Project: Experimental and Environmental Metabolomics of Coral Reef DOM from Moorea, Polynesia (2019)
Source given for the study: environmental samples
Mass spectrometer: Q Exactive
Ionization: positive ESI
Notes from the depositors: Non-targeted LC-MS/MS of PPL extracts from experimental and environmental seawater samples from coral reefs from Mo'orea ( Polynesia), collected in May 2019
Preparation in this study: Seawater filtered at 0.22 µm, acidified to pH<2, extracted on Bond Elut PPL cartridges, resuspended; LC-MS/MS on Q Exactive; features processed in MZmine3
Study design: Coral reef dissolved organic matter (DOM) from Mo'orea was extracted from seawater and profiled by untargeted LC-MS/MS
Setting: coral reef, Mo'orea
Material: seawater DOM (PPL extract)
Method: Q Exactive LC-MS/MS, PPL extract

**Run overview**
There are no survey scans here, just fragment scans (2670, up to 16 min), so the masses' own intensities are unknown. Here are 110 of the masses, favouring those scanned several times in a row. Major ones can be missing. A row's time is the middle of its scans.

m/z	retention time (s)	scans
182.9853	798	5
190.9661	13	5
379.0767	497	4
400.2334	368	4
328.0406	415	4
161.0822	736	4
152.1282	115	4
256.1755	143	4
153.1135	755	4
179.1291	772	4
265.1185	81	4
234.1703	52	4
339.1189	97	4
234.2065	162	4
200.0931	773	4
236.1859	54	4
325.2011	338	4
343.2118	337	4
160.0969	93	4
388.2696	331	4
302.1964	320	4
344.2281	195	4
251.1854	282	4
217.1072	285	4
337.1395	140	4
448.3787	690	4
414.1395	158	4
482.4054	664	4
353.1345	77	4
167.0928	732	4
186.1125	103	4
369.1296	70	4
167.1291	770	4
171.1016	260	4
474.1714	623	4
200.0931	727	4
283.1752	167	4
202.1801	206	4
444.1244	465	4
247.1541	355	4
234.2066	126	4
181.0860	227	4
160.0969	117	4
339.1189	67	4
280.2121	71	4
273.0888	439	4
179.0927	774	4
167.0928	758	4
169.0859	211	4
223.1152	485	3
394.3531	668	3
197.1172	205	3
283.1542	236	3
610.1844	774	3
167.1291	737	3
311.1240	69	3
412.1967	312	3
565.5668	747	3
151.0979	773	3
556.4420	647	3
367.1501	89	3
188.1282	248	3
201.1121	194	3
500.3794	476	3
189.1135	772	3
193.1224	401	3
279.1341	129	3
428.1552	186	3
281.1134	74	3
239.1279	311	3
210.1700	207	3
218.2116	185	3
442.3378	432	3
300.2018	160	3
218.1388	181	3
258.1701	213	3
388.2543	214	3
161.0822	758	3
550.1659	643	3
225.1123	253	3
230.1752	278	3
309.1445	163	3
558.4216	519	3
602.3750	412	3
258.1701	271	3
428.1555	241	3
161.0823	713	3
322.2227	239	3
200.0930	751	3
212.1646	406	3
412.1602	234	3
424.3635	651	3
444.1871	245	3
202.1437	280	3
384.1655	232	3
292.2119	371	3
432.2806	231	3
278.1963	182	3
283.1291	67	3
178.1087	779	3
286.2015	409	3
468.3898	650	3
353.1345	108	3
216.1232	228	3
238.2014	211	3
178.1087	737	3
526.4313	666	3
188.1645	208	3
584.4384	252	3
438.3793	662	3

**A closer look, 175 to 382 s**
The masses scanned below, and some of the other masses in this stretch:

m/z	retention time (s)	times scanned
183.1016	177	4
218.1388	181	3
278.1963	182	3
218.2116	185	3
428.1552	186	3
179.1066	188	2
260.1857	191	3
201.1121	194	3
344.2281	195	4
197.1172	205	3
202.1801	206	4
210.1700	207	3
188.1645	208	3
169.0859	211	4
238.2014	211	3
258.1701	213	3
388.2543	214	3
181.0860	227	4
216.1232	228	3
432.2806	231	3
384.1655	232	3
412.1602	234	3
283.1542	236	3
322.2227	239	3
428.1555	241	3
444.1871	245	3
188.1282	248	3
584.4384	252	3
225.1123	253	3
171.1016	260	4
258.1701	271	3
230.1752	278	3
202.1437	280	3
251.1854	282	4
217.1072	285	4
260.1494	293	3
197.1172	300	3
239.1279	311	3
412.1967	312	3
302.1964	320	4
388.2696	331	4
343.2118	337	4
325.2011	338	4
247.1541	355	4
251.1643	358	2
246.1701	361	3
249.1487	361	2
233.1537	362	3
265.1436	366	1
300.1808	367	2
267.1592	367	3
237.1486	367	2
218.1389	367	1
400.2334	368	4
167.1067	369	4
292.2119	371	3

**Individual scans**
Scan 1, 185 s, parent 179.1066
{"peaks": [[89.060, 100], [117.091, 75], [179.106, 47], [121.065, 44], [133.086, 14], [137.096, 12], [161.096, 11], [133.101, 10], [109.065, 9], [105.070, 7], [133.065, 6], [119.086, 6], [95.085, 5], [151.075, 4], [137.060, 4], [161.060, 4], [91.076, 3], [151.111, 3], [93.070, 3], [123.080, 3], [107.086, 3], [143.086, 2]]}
Ion formula C11H15O2+; adduct and structure open. Estimated probability 1.00.
Peaks:
  95.085 C7H11+
  105.070 C8H9+
  109.065 C7H9O+
  119.086 C9H11+
  121.065 C8H9O+
  133.065 C9H9O+
  133.101 C10H13+
  137.096 C9H13O+
  151.075 C9H11O2+
  161.096 C11H13O+
  179.106 C11H15O2+ (precursor)

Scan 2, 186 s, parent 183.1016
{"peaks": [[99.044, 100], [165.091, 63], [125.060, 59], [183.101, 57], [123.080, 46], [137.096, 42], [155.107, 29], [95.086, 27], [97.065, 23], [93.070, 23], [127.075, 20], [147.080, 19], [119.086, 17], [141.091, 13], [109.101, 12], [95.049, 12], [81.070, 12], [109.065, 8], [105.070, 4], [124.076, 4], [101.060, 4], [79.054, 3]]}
Ion formula C10H15O3+; adduct and structure open. Estimated probability 1.00.
Peaks:
  81.070 C6H9+
  93.070 C7H9+
  95.049 C6H7O+
  95.086 C7H11+
  97.065 C6H9O+
  99.044 C5H7O2+
  105.070 C8H9+
  109.065 C7H9O+
  109.101 C8H13+
  119.086 C9H11+
  125.060 C7H9O2+
  127.075 C7H11O2+
  137.096 C9H13O+
  141.091 C8H13O2+
  147.080 C10H11O+
  155.107 C9H15O2+
  165.091 C10H13O2+
  183.101 C10H15O3+ (precursor)

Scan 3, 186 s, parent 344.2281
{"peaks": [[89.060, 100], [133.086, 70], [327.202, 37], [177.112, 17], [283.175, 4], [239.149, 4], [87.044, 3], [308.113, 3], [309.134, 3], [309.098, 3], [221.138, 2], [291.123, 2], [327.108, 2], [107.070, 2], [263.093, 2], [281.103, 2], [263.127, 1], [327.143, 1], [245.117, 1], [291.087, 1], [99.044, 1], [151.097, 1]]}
C14H30O8, seen as [M+NH4]+; assigned to heptaethylene glycol, OCCOCCOCCOCCOCCOCCOCCO. Estimated probability 0.95. Likely class: Organooxygen compounds.
Peaks:
  89.060 C4H9O2+ (*CCOCCO)
  133.086 C6H13O3+ (*CCOCCOCCO)
  177.112 C8H17O4+ (*CCOCCOCCOCCO)
  327.202 C14H31O8+
Structure candidates for C14H30O8 [M+NH4]+, most likely first:
  heptaethylene glycol, OCCOCCOCCOCCOCCOCCOCCO (0.95)
  none of these (0.05)

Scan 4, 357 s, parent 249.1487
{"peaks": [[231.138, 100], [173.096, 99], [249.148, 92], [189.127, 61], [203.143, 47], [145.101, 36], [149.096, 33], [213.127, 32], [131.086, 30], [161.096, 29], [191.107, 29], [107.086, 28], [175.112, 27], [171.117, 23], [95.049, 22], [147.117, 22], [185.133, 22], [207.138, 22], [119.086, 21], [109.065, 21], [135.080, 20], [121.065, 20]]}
Ion formula C15H21O3+; adduct and structure open. Estimated probability 1.00.
Peaks:
  95.049 C6H7O+
  107.086 C8H11+
  109.065 C7H9O+
  119.086 C9H11+
  121.065 C8H9O+
  131.086 C10H11+
  135.080 C9H11O+
  145.101 C11H13+
  147.117 C11H15+
  149.096 C10H13O+
  161.096 C11H13O+
  171.117 C13H15+
  173.096 C12H13O+
  175.112 C12H15O+
  185.133 C14H17+
  189.127 C13H17O+
  191.107 C12H15O2+
  203.143 C14H19O+
  207.138 C13H19O2+
  213.127 C15H17O+
  231.138 C15H19O2+
  249.148 C15H21O3+ (precursor)

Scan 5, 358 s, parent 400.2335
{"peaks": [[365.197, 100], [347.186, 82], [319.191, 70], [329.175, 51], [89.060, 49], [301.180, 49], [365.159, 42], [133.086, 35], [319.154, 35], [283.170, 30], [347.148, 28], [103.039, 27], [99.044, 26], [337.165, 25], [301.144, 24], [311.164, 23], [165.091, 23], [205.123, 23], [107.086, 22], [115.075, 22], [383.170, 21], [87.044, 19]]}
Ion C20H34NO7+, likely [M+NH4]+ of C20H30O7; structure open. Estimated probability 0.98.
Peaks:
  87.044 C4H7O2+
  89.060 C4H9O2+
  99.044 C5H7O2+
  103.039 C4H7O3+
  107.086 C8H11+
  115.075 C6H11O2+
  133.086 C6H13O3+
  165.091 C10H13O2+
  205.123 C13H17O2+
  283.170 C19H23O2+
  301.144 C18H21O4+
  301.180 C19H25O3+
  311.164 C20H23O3+
  319.154 C18H23O5+
  319.191 C19H27O4+
  329.175 C20H25O4+
  337.165 C18H25O6+
  347.186 C20H27O5+
  365.197 C20H29O6+

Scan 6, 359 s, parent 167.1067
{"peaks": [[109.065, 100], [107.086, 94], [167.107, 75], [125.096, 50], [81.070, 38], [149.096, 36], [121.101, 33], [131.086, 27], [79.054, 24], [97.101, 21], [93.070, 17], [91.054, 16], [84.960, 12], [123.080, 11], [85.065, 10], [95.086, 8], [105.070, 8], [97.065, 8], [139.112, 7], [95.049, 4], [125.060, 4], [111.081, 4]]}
Ion formula C10H15O2+; adduct and structure open. Estimated probability 1.00.
Peaks:
  79.054 C6H7+
  81.070 C6H9+
  85.065 C5H9O+
  91.054 C7H7+
  93.070 C7H9+
  95.049 C6H7O+
  95.086 C7H11+
  97.065 C6H9O+
  97.101 C7H13+
  105.070 C8H9+
  107.086 C8H11+
  109.065 C7H9O+
  125.096 C8H13O+
  131.086 C10H11+
  139.112 C9H15O+
  149.096 C10H13O+
  167.107 C10H15O2+ (precursor)

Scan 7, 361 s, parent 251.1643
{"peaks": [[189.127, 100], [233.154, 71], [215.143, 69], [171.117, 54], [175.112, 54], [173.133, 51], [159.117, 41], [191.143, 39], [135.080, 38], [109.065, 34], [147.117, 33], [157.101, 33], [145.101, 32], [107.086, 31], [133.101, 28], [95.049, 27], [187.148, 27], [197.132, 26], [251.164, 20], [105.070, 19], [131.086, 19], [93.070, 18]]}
Ion C15H23O3+, likely [M+H]+ of C15H22O3; structure open. Estimated probability 0.74.
Peaks:
  93.070 C7H9+
  95.049 C6H7O+
  105.070 C8H9+
  107.086 C8H11+
  109.065 C7H9O+
  131.086 C10H11+
  133.101 C10H13+
  135.080 C9H11O+
  145.101 C11H13+
  147.117 C11H15+
  157.101 C12H13+
  159.117 C12H15+
  171.117 C13H15+
  173.133 C13H17+
  175.112 C12H15O+
  187.148 C14H19+
  189.127 C13H17O+
  191.143 C13H19O+
  197.132 C15H17+
  215.143 C15H19O+
  233.154 C15H21O2+
  251.164 C15H23O3+ (precursor)

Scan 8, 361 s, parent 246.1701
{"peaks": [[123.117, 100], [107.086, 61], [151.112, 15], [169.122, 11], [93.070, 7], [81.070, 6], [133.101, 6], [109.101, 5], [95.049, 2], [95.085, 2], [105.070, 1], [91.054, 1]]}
Ion formula C12H24NO4+; adduct and structure open. Estimated probability 1.00. Likely class: Prenol lipids.
Peaks:
  81.070 C6H9+
  93.070 C7H9+
  107.086 C8H11+
  109.101 C8H13+
  123.117 C9H15+
  133.101 C10H13+
  151.112 C10H15O+
  169.122 C10H17O2+

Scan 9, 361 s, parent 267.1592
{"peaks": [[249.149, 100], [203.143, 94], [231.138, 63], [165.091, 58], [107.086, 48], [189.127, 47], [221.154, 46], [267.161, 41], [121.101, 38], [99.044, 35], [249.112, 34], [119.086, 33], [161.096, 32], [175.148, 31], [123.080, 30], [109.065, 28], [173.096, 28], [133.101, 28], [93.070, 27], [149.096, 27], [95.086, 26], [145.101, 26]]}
Ion formula C15H23O4+; adduct and structure open. Estimated probability 1.00.
Peaks:
  93.070 C7H9+
  95.086 C7H11+
  99.044 C5H7O2+
  107.086 C8H11+
  109.065 C7H9O+
  119.086 C9H11+
  133.101 C10H13+
  145.101 C11H13+
  149.096 C10H13O+
  161.096 C11H13O+
  165.091 C10H13O2+
  173.096 C12H13O+
  175.148 C13H19+
  189.127 C13H17O+
  203.143 C14H19O+
  221.154 C14H21O2+
  231.138 C15H19O2+
  249.149 C15H21O3+
  267.161 C15H23O4+ (precursor)

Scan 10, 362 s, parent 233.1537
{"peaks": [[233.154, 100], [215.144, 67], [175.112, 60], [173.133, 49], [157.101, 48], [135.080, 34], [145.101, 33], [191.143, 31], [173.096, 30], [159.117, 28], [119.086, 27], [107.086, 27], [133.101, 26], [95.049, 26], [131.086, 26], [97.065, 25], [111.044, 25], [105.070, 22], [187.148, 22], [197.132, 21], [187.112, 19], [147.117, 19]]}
Ion formula C15H21O2+; adduct and structure open. Estimated probability 1.00.
Peaks:
  95.049 C6H7O+
  97.065 C6H9O+
  105.070 C8H9+
  107.086 C8H11+
  111.044 C6H7O2+
  119.086 C9H11+
  131.086 C10H11+
  133.101 C10H13+
  135.080 C9H11O+
  145.101 C11H13+
  147.117 C11H15+
  157.101 C12H13+
  159.117 C12H15+
  173.096 C12H13O+
  173.133 C13H17+
  175.112 C12H15O+
  187.112 C13H15O+
  187.148 C14H19+
  191.143 C13H19O+
  197.132 C15H17+
  215.144 C15H19O+
  233.154 C15H21O2+ (precursor)

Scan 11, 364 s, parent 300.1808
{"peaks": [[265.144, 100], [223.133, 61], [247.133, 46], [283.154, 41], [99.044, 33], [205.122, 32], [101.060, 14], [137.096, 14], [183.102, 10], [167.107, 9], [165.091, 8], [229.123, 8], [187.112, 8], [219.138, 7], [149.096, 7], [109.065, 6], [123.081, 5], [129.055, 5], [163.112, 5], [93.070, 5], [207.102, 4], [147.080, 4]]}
Ion C15H26NO5+, likely [M+NH4]+ of C15H22O5; structure open. Estimated probability 0.99.
Peaks:
  93.070 C7H9+
  99.044 C5H7O2+
  101.060 C5H9O2+
  109.065 C7H9O+
  129.055 C6H9O3+
  137.096 C9H13O+
  147.080 C10H11O+
  149.096 C10H13O+
  163.112 C11H15O+
  165.091 C10H13O2+
  167.107 C10H15O2+
  183.102 C10H15O3+
  187.112 C13H15O+
  205.122 C13H17O2+
  207.102 C12H15O3+
  219.138 C14H19O2+
  223.133 C13H19O3+
  229.123 C15H17O2+
  247.133 C15H19O3+
  265.144 C15H21O4+
  283.154 C15H23O5+

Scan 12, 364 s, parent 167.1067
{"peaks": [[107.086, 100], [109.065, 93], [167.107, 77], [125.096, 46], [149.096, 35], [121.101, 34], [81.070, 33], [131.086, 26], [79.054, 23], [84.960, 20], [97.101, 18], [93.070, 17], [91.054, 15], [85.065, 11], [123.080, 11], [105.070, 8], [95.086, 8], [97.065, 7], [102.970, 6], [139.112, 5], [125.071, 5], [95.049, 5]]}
Ion formula C10H15O2+; adduct and structure open. Estimated probability 1.00.
Peaks:
  79.054 C6H7+
  81.070 C6H9+
  85.065 C5H9O+
  91.054 C7H7+
  93.070 C7H9+
  95.049 C6H7O+
  95.086 C7H11+
  97.065 C6H9O+
  97.101 C7H13+
  105.070 C8H9+
  107.086 C8H11+
  109.065 C7H9O+
  125.096 C8H13O+
  131.086 C10H11+
  139.112 C9H15O+
  149.096 C10H13O+
  167.107 C10H15O2+ (precursor)

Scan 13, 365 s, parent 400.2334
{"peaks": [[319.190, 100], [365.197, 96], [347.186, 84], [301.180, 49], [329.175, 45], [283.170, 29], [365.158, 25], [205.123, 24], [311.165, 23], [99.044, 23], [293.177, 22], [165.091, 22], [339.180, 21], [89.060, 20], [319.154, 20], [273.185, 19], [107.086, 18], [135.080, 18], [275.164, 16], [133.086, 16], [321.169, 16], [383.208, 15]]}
Ion C20H34NO7+, likely [M+NH4]+ of C20H30O7; structure open. Estimated probability 0.98.
Peaks:
  89.060 C4H9O2+
  99.044 C5H7O2+
  107.086 C8H11+
  133.086 C6H13O3+
  135.080 C9H11O+
  165.091 C10H13O2+
  205.123 C13H17O2+
  273.185 C18H25O2+
  275.164 C17H23O3+
  283.170 C19H23O2+
  301.180 C19H25O3+
  311.165 C20H23O3+
  319.154 C18H23O5+
  319.190 C19H27O4+
  321.169 C18H25O5+
  329.175 C20H25O4+
  339.180 C18H27O6+
  347.186 C20H27O5+
  365.197 C20H29O6+
  383.208 C20H31O7+

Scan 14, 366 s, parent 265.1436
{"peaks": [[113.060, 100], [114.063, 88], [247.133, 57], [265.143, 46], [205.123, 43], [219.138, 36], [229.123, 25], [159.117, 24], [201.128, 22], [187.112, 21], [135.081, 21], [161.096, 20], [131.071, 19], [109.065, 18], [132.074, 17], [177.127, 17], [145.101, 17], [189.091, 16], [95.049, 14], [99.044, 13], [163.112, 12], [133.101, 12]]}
Ion formula C15H21O4+; adduct and structure open. Estimated probability 1.00.
Peaks:
  95.049 C6H7O+
  99.044 C5H7O2+
  109.065 C7H9O+
  113.060 C6H9O2+
  131.071 C6H11O3+
  133.101 C10H13+
  135.081 C9H11O+
  145.101 C11H13+
  159.117 C12H15+
  161.096 C11H13O+
  163.112 C11H15O+
  177.127 C12H17O+
  187.112 C13H15O+
  189.091 C12H13O2+
  201.128 C14H17O+
  205.123 C13H17O2+
  219.138 C14H19O2+
  229.123 C15H17O2+
  247.133 C15H19O3+
  265.143 C15H21O4+ (precursor)

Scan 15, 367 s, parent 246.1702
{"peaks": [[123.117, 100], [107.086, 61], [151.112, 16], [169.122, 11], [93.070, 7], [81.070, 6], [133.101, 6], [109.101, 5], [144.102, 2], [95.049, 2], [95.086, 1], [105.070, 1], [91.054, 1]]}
Ion formula C12H24NO4+; adduct and structure open. Estimated probability 1.00.
Peaks:
  81.070 C6H9+
  93.070 C7H9+
  107.086 C8H11+
  109.101 C8H13+
  123.117 C9H15+
  133.101 C10H13+
  151.112 C10H15O+
  169.122 C10H17O2+

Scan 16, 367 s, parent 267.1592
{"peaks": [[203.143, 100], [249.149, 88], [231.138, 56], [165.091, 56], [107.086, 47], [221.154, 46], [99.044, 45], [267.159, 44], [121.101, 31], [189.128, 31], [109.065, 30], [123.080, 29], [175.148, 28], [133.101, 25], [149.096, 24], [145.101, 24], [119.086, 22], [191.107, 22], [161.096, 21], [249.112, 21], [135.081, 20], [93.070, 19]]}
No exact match. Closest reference: Damsin, C=C1C(=O)OC2C1CCC(C)C1CCC(=O)C12C ([M+H]+ 249.1485), shifted by +18.0106 (+H2O). That gives C15H23O4+. Suggests water added: a hydrated form, or a less dehydrated ion of the same compound. The link is tentative.
Peaks:
  93.070 C7H9+
  107.086 C8H11+
  109.065 C7H9O+
  119.086 C9H11+
  133.101 C10H13+
  135.081 C9H11O+
  145.101 C11H13+
  149.096 C10H13O+
  161.096 C11H13O+
  165.091 C10H13O2+
  175.148 C13H19+
  189.128 C13H17O+
  191.107 C12H15O2+
  203.143 C14H19O+
  221.154 C14H21O2+
  231.138 C15H19O2+
  249.149 C15H21O3+
  267.159 C15H23O4+ (precursor)

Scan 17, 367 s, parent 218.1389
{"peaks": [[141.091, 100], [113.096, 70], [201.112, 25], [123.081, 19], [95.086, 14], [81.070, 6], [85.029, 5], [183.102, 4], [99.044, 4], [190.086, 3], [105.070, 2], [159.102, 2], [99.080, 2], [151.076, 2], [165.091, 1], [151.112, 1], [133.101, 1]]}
Ion formula C10H20NO4+; adduct and structure open. Estimated probability 1.00.
Peaks:
  81.070 C6H9+
  85.029 C4H5O2+
  95.086 C7H11+
  99.044 C5H7O2+
  113.096 C7H13O+
  141.091 C8H13O2+
  183.102 C10H15O3+
  201.112 C10H17O4+

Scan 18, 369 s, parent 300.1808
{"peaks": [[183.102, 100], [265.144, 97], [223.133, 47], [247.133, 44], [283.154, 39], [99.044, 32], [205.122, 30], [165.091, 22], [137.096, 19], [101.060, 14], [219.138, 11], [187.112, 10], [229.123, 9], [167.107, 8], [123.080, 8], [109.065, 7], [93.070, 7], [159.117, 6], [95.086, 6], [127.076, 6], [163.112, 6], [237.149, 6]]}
Ion C15H26NO5+, likely [M+NH4]+ of C15H22O5; structure open. Estimated probability 0.95.
Peaks:
  93.070 C7H9+
  95.086 C7H11+
  99.044 C5H7O2+
  101.060 C5H9O2+
  109.065 C7H9O+
  127.076 C7H11O2+
  137.096 C9H13O+
  159.117 C12H15+
  163.112 C11H15O+
  165.091 C10H13O2+
  167.107 C10H15O2+
  183.102 C10H15O3+
  187.112 C13H15O+
  205.122 C13H17O2+
  219.138 C14H19O2+
  223.133 C13H19O3+
  229.123 C15H17O2+
  237.149 C14H21O3+
  247.133 C15H19O3+
  265.144 C15H21O4+
  283.154 C15H23O5+

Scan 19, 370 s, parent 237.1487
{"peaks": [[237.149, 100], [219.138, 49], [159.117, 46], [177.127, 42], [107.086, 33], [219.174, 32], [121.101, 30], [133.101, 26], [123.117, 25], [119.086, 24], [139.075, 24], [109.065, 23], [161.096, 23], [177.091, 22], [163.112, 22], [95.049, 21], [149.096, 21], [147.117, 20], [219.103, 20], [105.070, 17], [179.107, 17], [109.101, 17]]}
Ion C14H21O3+, likely [M+H]+ of C14H20O3; structure open. Estimated probability 0.80.
Peaks:
  95.049 C6H7O+
  105.070 C8H9+
  107.086 C8H11+
  109.065 C7H9O+
  109.101 C8H13+
  119.086 C9H11+
  123.117 C9H15+
  133.101 C10H13+
  139.075 C8H11O2+
  147.117 C11H15+
  149.096 C10H13O+
  159.117 C12H15+
  161.096 C11H13O+
  163.112 C11H15O+
  177.091 C11H13O2+
  177.127 C12H17O+
  179.107 C11H15O2+
  219.138 C14H19O2+
  237.149 C14H21O3+ (precursor)
Structure candidates for C14H20O3 [M+H]+, most likely first:
  CC(=O)C=C(C)C12OOC(C=C1C)CC2(C)C (0.12)
  foedanolide, CCCCC1C(=O)C(C)=C(C)C12CCC(=O)O2 (0.04)
  none of these (0.84)

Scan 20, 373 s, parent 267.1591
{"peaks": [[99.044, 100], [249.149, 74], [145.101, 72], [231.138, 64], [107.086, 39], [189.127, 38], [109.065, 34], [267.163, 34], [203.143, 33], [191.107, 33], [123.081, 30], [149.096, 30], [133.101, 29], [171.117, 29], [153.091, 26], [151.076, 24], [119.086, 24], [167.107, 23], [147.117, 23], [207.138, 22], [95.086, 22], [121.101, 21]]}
Ion formula C15H23O4+; adduct and structure open. Estimated probability 1.00.
Peaks:
  95.086 C7H11+
  99.044 C5H7O2+
  107.086 C8H11+
  109.065 C7H9O+
  119.086 C9H11+
  133.101 C10H13+
  145.101 C11H13+
  147.117 C11H15+
  149.096 C10H13O+
  151.076 C9H11O2+
  153.091 C9H13O2+
  167.107 C10H15O2+
  171.117 C13H15+
  189.127 C13H17O+
  191.107 C12H15O2+
  203.143 C14H19O+
  207.138 C13H19O2+
  231.138 C15H19O2+
  249.149 C15H21O3+

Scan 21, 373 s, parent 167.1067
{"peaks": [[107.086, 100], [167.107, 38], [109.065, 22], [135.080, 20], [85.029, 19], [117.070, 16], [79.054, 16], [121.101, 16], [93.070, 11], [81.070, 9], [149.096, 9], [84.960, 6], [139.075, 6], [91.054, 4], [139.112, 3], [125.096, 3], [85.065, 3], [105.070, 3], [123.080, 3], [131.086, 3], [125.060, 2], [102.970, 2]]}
Ion formula C10H15O2+; adduct and structure open. Estimated probability 1.00.
Peaks:
  79.054 C6H7+
  81.070 C6H9+
  85.029 C4H5O2+
  93.070 C7H9+
  107.086 C8H11+
  109.065 C7H9O+
  117.070 C9H9+
  135.080 C9H11O+
  139.075 C8H11O2+
  149.096 C10H13O+
  167.107 C10H15O2+ (precursor)

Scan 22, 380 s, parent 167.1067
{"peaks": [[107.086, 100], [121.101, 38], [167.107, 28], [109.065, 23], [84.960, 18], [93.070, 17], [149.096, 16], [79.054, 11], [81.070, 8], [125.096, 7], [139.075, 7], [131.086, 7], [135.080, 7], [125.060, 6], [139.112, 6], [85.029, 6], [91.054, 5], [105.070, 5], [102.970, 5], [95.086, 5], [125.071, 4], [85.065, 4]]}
Ion formula C10H15O2+; adduct and structure open. Estimated probability 1.00.
Peaks:
  79.054 C6H7+
  81.070 C6H9+
  85.029 C4H5O2+
  85.065 C5H9O+
  91.054 C7H7+
  93.070 C7H9+
  95.086 C7H11+
  105.070 C8H9+
  107.086 C8H11+
  109.065 C7H9O+
  125.060 C7H9O2+
  125.096 C8H13O+
  131.086 C10H11+
  135.080 C9H11O+
  139.075 C8H11O2+
  139.112 C9H15O+
  149.096 C10H13O+
  167.107 C10H15O2+ (precursor)

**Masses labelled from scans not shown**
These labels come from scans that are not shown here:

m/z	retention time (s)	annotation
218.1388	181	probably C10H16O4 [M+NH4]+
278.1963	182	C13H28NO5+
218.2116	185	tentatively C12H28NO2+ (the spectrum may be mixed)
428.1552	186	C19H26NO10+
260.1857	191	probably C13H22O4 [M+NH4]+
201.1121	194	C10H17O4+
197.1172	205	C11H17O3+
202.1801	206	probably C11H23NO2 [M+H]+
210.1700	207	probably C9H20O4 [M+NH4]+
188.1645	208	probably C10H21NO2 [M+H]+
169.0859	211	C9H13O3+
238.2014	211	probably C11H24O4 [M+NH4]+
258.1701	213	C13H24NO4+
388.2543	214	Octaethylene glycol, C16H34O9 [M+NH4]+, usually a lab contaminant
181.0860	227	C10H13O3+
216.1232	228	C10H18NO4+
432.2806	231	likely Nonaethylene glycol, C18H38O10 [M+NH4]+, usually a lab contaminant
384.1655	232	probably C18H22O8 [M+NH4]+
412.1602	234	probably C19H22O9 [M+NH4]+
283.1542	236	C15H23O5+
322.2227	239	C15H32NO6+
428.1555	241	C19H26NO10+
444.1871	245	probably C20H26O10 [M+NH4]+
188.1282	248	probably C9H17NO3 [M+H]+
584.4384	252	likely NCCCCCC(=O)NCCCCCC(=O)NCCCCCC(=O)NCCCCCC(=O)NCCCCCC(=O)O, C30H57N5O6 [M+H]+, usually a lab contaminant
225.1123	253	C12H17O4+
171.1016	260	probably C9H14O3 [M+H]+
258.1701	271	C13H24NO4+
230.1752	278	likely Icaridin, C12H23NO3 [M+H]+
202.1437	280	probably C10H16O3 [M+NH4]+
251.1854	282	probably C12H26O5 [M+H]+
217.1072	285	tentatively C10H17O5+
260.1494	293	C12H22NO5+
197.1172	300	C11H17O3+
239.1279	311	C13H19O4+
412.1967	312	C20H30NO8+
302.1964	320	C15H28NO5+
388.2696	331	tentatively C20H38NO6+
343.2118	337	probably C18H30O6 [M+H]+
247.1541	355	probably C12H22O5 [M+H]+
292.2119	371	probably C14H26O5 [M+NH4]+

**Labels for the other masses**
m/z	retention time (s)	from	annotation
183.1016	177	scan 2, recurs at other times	C10H15O3+ (perhaps background, or a peak's tail)
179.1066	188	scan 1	C11H15O2+
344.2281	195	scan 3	heptaethylene glycol, C14H30O8 [M+NH4]+, usually a lab contaminant
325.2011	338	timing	probably [M+H-H2O]+ of the molecule that gives 343.2118 (C18H30O6)
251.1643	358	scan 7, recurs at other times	probably C15H22O3 [M+H]+ (perhaps background, or a peak's tail)
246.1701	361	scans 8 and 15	C12H24NO4+
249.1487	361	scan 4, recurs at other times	C15H21O3+ (perhaps background, or a peak's tail)
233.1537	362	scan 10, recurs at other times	C15H21O2+ (perhaps background, or a peak's tail)
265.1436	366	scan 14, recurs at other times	C15H21O4+ (perhaps background, or a peak's tail)
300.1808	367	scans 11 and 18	probably C15H22O5 [M+NH4]+
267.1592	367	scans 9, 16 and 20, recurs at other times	C15H23O4+ (perhaps background, or a peak's tail)
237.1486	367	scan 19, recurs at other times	probably C14H20O3 [M+H]+ (perhaps background, or a peak's tail)
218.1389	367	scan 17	C10H20NO4+
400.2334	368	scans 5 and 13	probably C20H30O7 [M+NH4]+
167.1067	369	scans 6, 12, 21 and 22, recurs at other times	C10H15O2+ (perhaps background, or a peak's tail)

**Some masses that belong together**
- At 337 s, 2 masses probably come from one molecule, C18H30O6: 343.2118 [M+H]+ and 325.2011 [M+H-H2O]+.